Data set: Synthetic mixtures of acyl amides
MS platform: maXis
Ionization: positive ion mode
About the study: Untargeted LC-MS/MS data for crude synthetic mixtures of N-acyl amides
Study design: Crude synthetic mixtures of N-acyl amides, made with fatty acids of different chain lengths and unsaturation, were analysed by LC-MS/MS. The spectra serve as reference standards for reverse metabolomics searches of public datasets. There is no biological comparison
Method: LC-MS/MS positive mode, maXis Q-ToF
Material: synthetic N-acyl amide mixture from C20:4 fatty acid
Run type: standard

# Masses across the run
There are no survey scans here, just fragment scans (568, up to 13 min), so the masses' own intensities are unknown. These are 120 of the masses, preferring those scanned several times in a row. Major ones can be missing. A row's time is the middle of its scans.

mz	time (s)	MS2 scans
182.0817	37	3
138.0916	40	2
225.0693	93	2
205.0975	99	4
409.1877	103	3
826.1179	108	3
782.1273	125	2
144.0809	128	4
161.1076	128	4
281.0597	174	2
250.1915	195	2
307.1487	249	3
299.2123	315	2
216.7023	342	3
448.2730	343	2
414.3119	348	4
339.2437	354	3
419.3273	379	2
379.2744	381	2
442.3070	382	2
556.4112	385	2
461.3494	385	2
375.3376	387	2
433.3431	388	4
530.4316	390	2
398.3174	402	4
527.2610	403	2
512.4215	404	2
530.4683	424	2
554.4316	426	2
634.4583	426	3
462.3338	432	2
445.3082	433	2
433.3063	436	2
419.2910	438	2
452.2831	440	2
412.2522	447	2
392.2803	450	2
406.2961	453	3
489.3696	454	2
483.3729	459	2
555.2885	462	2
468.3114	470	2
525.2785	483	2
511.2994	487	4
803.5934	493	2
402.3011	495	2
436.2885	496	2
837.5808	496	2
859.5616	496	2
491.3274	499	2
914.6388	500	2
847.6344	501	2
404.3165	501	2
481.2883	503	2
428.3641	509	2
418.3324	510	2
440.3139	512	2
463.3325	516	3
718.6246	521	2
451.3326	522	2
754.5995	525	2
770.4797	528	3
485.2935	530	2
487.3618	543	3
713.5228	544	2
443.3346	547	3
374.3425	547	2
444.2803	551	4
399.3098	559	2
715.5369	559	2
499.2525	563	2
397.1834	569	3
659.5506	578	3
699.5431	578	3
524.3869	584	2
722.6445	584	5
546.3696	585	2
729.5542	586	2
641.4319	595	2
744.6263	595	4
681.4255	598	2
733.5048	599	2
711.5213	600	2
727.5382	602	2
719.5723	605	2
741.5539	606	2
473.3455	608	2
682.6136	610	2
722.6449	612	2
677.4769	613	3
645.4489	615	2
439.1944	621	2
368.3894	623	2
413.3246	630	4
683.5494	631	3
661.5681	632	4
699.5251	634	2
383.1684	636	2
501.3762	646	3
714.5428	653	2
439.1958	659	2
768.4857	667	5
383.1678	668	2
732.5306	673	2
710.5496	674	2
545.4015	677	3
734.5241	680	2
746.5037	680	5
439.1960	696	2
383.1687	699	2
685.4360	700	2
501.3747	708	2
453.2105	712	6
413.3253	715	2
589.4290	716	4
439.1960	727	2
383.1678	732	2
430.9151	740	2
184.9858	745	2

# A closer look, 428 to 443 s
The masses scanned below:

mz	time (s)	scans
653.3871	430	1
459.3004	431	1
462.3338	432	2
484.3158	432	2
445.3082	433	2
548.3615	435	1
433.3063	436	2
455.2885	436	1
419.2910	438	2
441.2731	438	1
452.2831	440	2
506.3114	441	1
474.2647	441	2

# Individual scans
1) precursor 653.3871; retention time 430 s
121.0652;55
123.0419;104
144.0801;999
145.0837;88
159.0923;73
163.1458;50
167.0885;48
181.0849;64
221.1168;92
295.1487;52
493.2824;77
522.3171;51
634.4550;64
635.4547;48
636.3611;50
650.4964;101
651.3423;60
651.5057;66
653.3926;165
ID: Low-mass fragments fit 159.0923 C10H11N2+, 121.0652 C8H9O+.

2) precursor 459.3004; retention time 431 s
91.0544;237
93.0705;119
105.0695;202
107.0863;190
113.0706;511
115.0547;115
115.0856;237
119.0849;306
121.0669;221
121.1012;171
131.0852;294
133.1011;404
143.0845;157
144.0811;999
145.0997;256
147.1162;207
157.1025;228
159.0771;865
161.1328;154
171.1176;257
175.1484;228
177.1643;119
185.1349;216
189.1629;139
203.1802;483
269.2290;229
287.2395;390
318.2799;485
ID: Precursor loses C2H8NO4P to 318.2799. Low-mass fragments fit 171.1176 C13H15+, 161.1328 C12H17+, 159.0771 C6H11N2O3+, 133.1011 C10H13+, 131.0852 C10H11+, 121.1012 C9H13+, 115.0547 C9H7+, 113.0706 C5H9N2O+, 107.0863 C8H11+, 105.0695 C8H9+, 93.0705 C7H9+, 91.0544 C7H7+.

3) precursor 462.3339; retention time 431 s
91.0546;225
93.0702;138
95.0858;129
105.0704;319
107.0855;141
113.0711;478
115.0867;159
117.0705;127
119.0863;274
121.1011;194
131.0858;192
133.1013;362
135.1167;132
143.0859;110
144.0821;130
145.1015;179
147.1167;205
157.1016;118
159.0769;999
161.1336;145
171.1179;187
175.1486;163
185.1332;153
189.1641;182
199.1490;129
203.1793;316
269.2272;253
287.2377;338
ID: Ion C26H44N3O4+, likely [M+H]+ of C26H43N3O4; structure open. Estimated probability 0.94. Likely class: Carboxylic acids and derivatives.
Peak formulas, by exact mass: 287.2377: C20H31O+; 269.2272: C20H29+; 203.1793: C15H23+; 199.1490: C15H19+; 189.1641: C14H21+; 185.1332: C14H17+; 175.1486: C13H19+; 171.1179: C13H15+; 161.1336: C12H17+; 159.0769: C6H11N2O3+; 157.1016: C12H13+; 147.1167: C11H15+; 145.1015: C11H13+; 143.0859: C11H11+; 135.1167: C10H15+; 133.1013: C10H13+; 131.0858: C10H11+; 121.1011: C9H13+; 119.0863: C9H11+; 117.0705: C9H9+; 115.0867: C5H11N2O+; 113.0711: C5H9N2O+; 107.0855: C8H11+; 105.0704: C8H9+; 95.0858: C7H11+; 93.0702: C7H9+; 91.0546: C7H7+

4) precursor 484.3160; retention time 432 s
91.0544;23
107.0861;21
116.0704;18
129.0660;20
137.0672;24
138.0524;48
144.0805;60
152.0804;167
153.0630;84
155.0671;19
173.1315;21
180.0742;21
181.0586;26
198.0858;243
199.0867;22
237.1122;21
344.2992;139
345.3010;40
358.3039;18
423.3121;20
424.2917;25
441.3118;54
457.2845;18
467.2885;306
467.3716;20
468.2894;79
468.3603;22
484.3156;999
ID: Comes out with scan 3, and the two masses fit one molecule, C26H43N3O4, as [M+H]+ there and [M+Na]+ here. The ion is then C26H43N3NaO4+.
Peak formulas, by exact mass: 484.3156: C26H43N3NaO4+ precursor; 467.2885: C26H40N2NaO4+ loss of NH3; 237.1122: C13H17O4+; 198.0858: C6H13N3NaO3+; 181.0586: C6H10N2NaO3+; 180.0742: C6H11N3NaO2+; 153.0630: C5H10N2NaO2+; 152.0804: C5H11N3NaO+; 138.0524: C5H9NNaO2+; 129.0660: C5H9N2O2+; 116.0704: C5H10NO2+; 107.0861: C8H11+; 91.0544: C7H7+

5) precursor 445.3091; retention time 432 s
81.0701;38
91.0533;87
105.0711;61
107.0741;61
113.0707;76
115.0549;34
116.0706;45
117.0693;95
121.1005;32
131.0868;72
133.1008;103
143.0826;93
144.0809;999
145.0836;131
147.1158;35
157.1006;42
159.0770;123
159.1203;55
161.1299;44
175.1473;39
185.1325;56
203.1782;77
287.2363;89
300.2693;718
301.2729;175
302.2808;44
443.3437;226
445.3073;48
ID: Low-mass fragments fit 159.0770 C6H11N2O3+, 133.1008 C10H13+, 113.0707 C5H9N2O+.

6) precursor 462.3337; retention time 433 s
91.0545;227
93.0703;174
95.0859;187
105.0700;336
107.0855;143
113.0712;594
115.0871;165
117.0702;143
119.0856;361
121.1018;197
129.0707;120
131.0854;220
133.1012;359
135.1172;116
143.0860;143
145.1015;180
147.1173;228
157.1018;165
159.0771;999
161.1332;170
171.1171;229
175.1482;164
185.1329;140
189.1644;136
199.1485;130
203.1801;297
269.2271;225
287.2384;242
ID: Ion C26H44N3O4+, likely [M+H]+ of C26H43N3O4; structure open. Estimated probability 0.94. Likely class: Carboxylic acids and derivatives.
Peak formulas, by exact mass: 287.2384: C20H31O+; 269.2271: C20H29+; 203.1801: C15H23+; 199.1485: C15H19+; 189.1644: C14H21+; 185.1329: C14H17+; 175.1482: C13H19+; 171.1171: C13H15+; 161.1332: C12H17+; 159.0771: C6H11N2O3+; 157.1018: C12H13+; 147.1173: C11H15+; 145.1015: C11H13+; 143.0860: C11H11+; 135.1172: C10H15+; 133.1012: C10H13+; 131.0854: C10H11+; 129.0707: C10H9+; 121.1018: C9H13+; 119.0856: C9H11+; 117.0702: C9H9+; 115.0871: C5H11N2O+; 113.0712: C5H9N2O+; 107.0855: C8H11+; 105.0700: C8H9+; 95.0859: C7H11+; 93.0703: C7H9+; 91.0545: C7H7+

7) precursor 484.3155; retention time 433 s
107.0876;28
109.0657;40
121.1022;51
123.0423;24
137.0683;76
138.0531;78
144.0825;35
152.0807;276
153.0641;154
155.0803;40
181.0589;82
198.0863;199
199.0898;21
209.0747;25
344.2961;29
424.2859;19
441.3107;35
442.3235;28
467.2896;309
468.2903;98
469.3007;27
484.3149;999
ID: Elutes with scan 3, and together they fit one molecule, C26H43N3O4, as [M+H]+ there and [M+Na]+ here. That would make the ion C26H43N3NaO4+.
Peak formulas, by exact mass: 484.3149: C26H43N3NaO4+ precursor; 467.2896: C26H40N2NaO4+ loss of NH3; 441.3107: C25H42N2NaO3+ loss of HNCO; 181.0589: C6H10N2NaO3+; 153.0641: C5H10N2NaO2+; 138.0531: C5H9NNaO2+; 137.0683: C5H10N2NaO+

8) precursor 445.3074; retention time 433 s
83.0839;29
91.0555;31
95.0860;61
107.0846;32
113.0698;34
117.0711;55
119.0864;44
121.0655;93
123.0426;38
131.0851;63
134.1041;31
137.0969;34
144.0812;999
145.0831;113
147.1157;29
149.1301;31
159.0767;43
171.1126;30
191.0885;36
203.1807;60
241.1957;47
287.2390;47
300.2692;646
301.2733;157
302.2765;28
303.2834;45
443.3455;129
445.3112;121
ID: Composition C26H41N2O4+; not identified further. This ion alone may not settle the call. Estimated probability 0.93.
Peak formulas, by exact mass: 445.3112: C26H41N2O4+ precursor; 300.2692: C21H34N+; 241.1957: C18H25+; 203.1807: C15H23+; 159.0767: C6H11N2O3+; 131.0851: C10H11+; 121.0655: C8H9O+; 119.0864: C9H11+; 95.0860: C7H11+

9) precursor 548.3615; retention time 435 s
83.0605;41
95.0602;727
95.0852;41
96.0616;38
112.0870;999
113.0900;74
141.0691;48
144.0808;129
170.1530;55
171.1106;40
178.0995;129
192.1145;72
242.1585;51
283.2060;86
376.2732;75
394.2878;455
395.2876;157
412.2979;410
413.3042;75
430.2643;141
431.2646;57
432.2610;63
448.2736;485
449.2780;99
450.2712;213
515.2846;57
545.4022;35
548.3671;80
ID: Low-mass fragments fit 112.0870 C5H10N3+, 95.0602 C5H7N2+.

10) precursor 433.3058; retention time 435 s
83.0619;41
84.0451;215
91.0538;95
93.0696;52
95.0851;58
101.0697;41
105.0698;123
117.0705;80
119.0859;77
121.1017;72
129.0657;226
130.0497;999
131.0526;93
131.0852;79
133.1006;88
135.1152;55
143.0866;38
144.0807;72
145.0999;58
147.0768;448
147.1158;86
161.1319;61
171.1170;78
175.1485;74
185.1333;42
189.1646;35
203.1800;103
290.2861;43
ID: [M+H]+ of FA 20:4 amide of glutamine, C25H40N2O4; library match, given at the level the spectrum supports. (N-acyl amide).
Peak formulas, by exact mass: 203.1800: C15H23+; 189.1646: C14H21+; 185.1333: C14H17+; 175.1485: C13H19+; 171.1170: C13H15+; 161.1319: C12H17+; 147.0768: C5H11N2O3+; 143.0866: C11H11+; 133.1006: C10H13+; 131.0852: C10H11+; 130.0497: C5H8NO3+; 129.0657: C5H9N2O2+; 121.1017: C9H13+; 119.0859: C9H11+; 117.0705: C9H9+; 105.0698: C8H9+; 95.0851: C7H11+; 93.0696: C7H9+; 91.0538: C7H7+; 84.0451: C4H6NO+

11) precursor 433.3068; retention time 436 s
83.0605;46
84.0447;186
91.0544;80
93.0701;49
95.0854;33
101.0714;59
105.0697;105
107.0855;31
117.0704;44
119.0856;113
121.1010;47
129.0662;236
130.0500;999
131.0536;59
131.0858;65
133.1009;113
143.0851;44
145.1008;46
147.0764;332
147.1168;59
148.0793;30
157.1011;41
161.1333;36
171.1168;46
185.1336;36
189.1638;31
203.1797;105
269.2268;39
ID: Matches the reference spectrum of FA 20:4 amide of glutamine: C25H40N2O4, ion [M+H]+. (N-acyl amide).
Peak formulas, by exact mass: 269.2268: C20H29+; 203.1797: C15H23+; 189.1638: C14H21+; 185.1336: C14H17+; 171.1168: C13H15+; 161.1333: C12H17+; 157.1011: C12H13+; 147.1168: C11H15+; 147.0764: C5H11N2O3+; 145.1008: C11H13+; 143.0851: C11H11+; 133.1009: C10H13+; 131.0858: C10H11+; 130.0500: C5H8NO3+; 129.0662: C5H9N2O2+; 121.1010: C9H13+; 119.0856: C9H11+; 117.0704: C9H9+; 107.0855: C8H11+; 105.0697: C8H9+; 101.0714: C4H9N2O+; 95.0854: C7H11+; 93.0701: C7H9+; 91.0544: C7H7+; 84.0447: C4H6NO+; 83.0605: C4H7N2+

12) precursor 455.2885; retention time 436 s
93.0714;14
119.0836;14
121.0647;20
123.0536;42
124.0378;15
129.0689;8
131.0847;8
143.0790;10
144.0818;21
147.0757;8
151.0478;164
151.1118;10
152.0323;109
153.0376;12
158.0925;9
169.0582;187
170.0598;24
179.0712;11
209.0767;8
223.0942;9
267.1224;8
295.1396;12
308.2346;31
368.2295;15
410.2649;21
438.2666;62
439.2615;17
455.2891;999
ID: Elutes with scan 10, and together they fit one molecule, C25H40N2O4, as [M+H]+ there and [M+Na]+ here. So this ion is probably C25H40N2NaO4+.
Peak formulas, by exact mass: 455.2891: C25H40N2NaO4+ precursor; 308.2346: C20H31NNa+; 223.0942: C10H16NaO4+; 179.0712: C10H11O3+; 169.0582: C5H10N2NaO3+; 152.0323: C5H7NNaO3+; 151.1118: C10H15O+; 151.0478: C5H8N2NaO2+; 147.0757: C5H11N2O3+; 143.0790: C4H12N2NaO2+; 124.0378: C4H7NNaO2+; 123.0536: C4H8N2NaO+; 121.0647: C8H9O+

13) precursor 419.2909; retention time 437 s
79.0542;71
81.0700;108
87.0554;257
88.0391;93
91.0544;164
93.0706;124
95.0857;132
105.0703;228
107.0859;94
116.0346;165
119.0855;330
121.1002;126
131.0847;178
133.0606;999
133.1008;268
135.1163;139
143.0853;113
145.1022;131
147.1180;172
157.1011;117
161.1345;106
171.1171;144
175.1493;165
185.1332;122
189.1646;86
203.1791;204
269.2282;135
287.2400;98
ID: FA 20:4 amide of asparagine, C24H38N2O4, [M+H]+ (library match). Class: N-acyl amide.
Peak formulas, by exact mass: 203.1791: C15H23+; 189.1646: C14H21+; 185.1332: C14H17+; 175.1493: C13H19+; 171.1171: C13H15+; 157.1011: C12H13+; 147.1180: C11H15+; 145.1022: C11H13+; 143.0853: C11H11+; 135.1163: C10H15+; 133.1008: C10H13+; 133.0606: C4H9N2O3+; 119.0855: C9H11+; 116.0346: C4H6NO3+; 107.0859: C8H11+; 105.0703: C8H9+; 95.0857: C7H11+; 93.0706: C7H9+; 91.0544: C7H7+; 88.0391: C3H6NO2+; 87.0554: C3H7N2O+; 81.0700: C6H9+; 79.0542: C6H7+

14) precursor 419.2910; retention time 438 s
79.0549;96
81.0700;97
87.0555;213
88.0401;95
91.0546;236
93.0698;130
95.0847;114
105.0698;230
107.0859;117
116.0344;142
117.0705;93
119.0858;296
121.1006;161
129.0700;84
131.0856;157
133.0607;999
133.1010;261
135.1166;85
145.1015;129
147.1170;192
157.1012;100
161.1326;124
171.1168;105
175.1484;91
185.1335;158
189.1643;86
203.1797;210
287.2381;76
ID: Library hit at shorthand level: FA 20:4 amide of asparagine | C24H38N2O4 | [M+H]+. The chain is known only by its carbons and double bonds.
Peak formulas, by exact mass: 287.2381: C20H31O+; 203.1797: C15H23+; 189.1643: C14H21+; 185.1335: C14H17+; 175.1484: C13H19+; 171.1168: C13H15+; 161.1326: C12H17+; 157.1012: C12H13+; 147.1170: C11H15+; 145.1015: C11H13+; 135.1166: C10H15+; 133.1010: C10H13+; 133.0607: C4H9N2O3+; 131.0856: C10H11+; 129.0700: C10H9+; 121.1006: C9H13+; 119.0858: C9H11+; 117.0705: C9H9+; 116.0344: C4H6NO3+; 107.0859: C8H11+; 105.0698: C8H9+; 95.0847: C7H11+; 93.0698: C7H9+; 91.0546: C7H7+; 88.0401: C3H6NO2+; 87.0555: C3H7N2O+; 81.0700: C6H9+; 79.0549: C6H7+

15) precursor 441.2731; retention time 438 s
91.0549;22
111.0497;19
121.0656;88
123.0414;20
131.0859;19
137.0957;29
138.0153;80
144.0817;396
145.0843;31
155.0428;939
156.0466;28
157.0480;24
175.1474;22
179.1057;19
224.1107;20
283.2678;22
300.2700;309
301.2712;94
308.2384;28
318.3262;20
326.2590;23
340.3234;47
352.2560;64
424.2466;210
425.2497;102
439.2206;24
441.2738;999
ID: Elutes with scan 13, and together they fit one molecule, C24H38N2O4, as [M+H]+ there and [M+Na]+ here. The ion is then C24H38N2NaO4+.
Peak formulas, by exact mass: 441.2738: C24H38N2NaO4+ precursor; 424.2466: C24H35NNaO4+ loss of NH3; 300.2700: C21H34N+; 155.0428: C4H8N2NaO3+; 121.0656: C8H9O+

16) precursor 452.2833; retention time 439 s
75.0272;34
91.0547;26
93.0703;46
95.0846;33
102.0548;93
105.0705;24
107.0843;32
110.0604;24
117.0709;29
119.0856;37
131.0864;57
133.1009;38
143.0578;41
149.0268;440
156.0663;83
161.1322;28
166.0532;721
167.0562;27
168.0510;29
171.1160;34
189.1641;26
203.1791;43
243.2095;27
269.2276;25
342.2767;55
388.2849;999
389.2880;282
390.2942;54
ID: Ion C25H42NO4S+, likely [M+H]+ of C25H41NO4S; structure open. Estimated probability 0.98. Likely class: Carboxylic acids and derivatives.
Peak formulas, by exact mass: 388.2849: C24H38NO3+ loss of CH4OS; 203.1791: C15H23+; 166.0532: C5H12NO3S+; 156.0663: C7H10NO3+; 149.0268: C5H9O3S+; 131.0864: C10H11+; 102.0548: C4H8NO2+; 93.0703: C7H9+

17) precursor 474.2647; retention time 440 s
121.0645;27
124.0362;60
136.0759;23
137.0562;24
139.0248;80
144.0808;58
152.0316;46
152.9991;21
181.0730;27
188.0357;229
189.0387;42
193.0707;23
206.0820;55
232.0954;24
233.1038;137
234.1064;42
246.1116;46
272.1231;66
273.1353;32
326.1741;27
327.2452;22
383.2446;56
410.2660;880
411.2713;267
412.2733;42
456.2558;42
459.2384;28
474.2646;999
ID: Elutes with scan 16, and together they fit one molecule, C25H41NO4S, as [M+H]+ there and [M+Na]+ here. The ion is then C25H41NNaO4S+.
Peak formulas, by exact mass: 474.2646: C25H41NNaO4S+ precursor; 456.2558: C25H39NNaO3S+ loss of H2O; 410.2660: C24H37NNaO3+ loss of CH4OS; 206.0820: C11H12NO3+; 188.0357: C5H11NNaO3S+; 152.0316: C5H7NNaO3+; 124.0362: C4H7NNaO2+

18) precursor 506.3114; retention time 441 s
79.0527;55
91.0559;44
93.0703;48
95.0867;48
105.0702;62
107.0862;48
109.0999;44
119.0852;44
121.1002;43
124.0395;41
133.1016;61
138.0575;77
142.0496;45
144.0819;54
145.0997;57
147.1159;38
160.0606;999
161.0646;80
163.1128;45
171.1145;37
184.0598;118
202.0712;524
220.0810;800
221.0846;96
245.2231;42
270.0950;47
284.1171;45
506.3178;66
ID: Ion formula probably C28H44NO7+. Estimated probability 0.80.
Peak formulas, by exact mass: 506.3178: C28H44NO7+ precursor; 220.0810: C8H14NO6+; 202.0712: C8H12NO5+; 184.0598: C8H10NO4+; 163.1128: C11H15O+; 160.0606: C6H10NO4+; 142.0496: C6H8NO3+; 133.1016: C10H13+; 124.0395: C6H6NO2+; 119.0852: C9H11+; 107.0862: C8H11+; 105.0702: C8H9+; 93.0703: C7H9+

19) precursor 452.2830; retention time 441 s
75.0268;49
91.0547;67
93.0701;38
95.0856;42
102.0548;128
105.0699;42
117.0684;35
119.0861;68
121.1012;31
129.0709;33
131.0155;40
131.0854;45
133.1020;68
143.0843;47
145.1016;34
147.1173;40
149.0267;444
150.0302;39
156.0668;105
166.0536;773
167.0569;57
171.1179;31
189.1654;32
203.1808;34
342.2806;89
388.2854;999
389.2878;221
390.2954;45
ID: Ion C25H42NO4S+, likely [M+H]+ of C25H41NO4S; structure open. Estimated probability 0.98. Likely class: Carboxylic acids and derivatives.
Peak formulas, by exact mass: 388.2854: C24H38NO3+ loss of CH4OS; 342.2806: C23H36NO+; 166.0536: C5H12NO3S+; 149.0267: C5H9O3S+; 133.1020: C10H13+; 131.0854: C10H11+; 119.0861: C9H11+; 105.0699: C8H9+; 102.0548: C4H8NO2+; 95.0856: C7H11+; 91.0547: C7H7+; 75.0268: C3H7S+

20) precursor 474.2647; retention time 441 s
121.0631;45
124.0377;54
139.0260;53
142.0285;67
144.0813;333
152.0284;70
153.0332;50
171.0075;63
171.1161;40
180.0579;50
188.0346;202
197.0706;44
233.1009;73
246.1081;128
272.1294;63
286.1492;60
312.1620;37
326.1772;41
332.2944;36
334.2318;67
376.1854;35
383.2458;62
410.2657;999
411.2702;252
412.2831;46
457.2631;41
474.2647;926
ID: Elutes with scan 16, and the two masses fit one molecule, C25H41NO4S, as [M+H]+ there and [M+Na]+ here. So this ion is probably C25H41NNaO4S+.
Peak formulas, by exact mass: 474.2647: C25H41NNaO4S+ precursor; 412.2831: C24H39NNaO3+ loss of CH2OS; 410.2657: C24H37NNaO3+ loss of CH4OS; 326.1772: C15H29NNaO3S+; 272.1294: C11H23NNaO3S+; 246.1081: C15H18OS+•; 171.1161: C13H15+; 124.0377: C4H7NNaO2+; 121.0631: C6H10NaO+

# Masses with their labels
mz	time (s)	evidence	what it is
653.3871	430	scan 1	no label
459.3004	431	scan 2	no label
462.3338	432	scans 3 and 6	probably C26H43N3O4 [M+H]+
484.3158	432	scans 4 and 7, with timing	probably [M+Na]+ of the molecule that gives 462.3338 (C26H43N3O4)
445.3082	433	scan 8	probably C26H41N2O4+
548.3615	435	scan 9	no label
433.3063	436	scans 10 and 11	putatively FA 20:4 amide of glutamine, C25H40N2O4 [M+H]+
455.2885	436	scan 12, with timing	probably [M+Na]+ of the molecule that gives 433.3063 (putatively FA 20:4 amide of glutamine)
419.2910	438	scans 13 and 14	putatively FA 20:4 amide of asparagine, C24H38N2O4 [M+H]+
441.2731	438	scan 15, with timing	probably [M+Na]+ of the molecule that gives 419.2910 (putatively FA 20:4 amide of asparagine)
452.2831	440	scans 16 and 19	probably C25H41NO4S [M+H]+
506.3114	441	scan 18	tentatively C28H44NO7+
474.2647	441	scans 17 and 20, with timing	probably [M+Na]+ of the molecule that gives 452.2831 (C25H41NO4S)

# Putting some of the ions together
- At 432 s, 2 masses probably come from one molecule, C26H43N3O4: 462.3338 [M+H]+ and 484.3158 [M+Na]+.
- At 436 s, 2 masses probably come from one molecule, putatively FA 20:4 amide of glutamine (C25H40N2O4): 433.3063 [M+H]+ and 455.2885 [M+Na]+.
- At 438 s, 2 masses probably come from one molecule, putatively FA 20:4 amide of asparagine (C24H38N2O4): 419.2910 [M+H]+ and 441.2731 [M+Na]+.
- At 440 s, 2 masses probably come from one molecule, C25H41NO4S: 452.2831 [M+H]+ and 474.2647 [M+Na]+.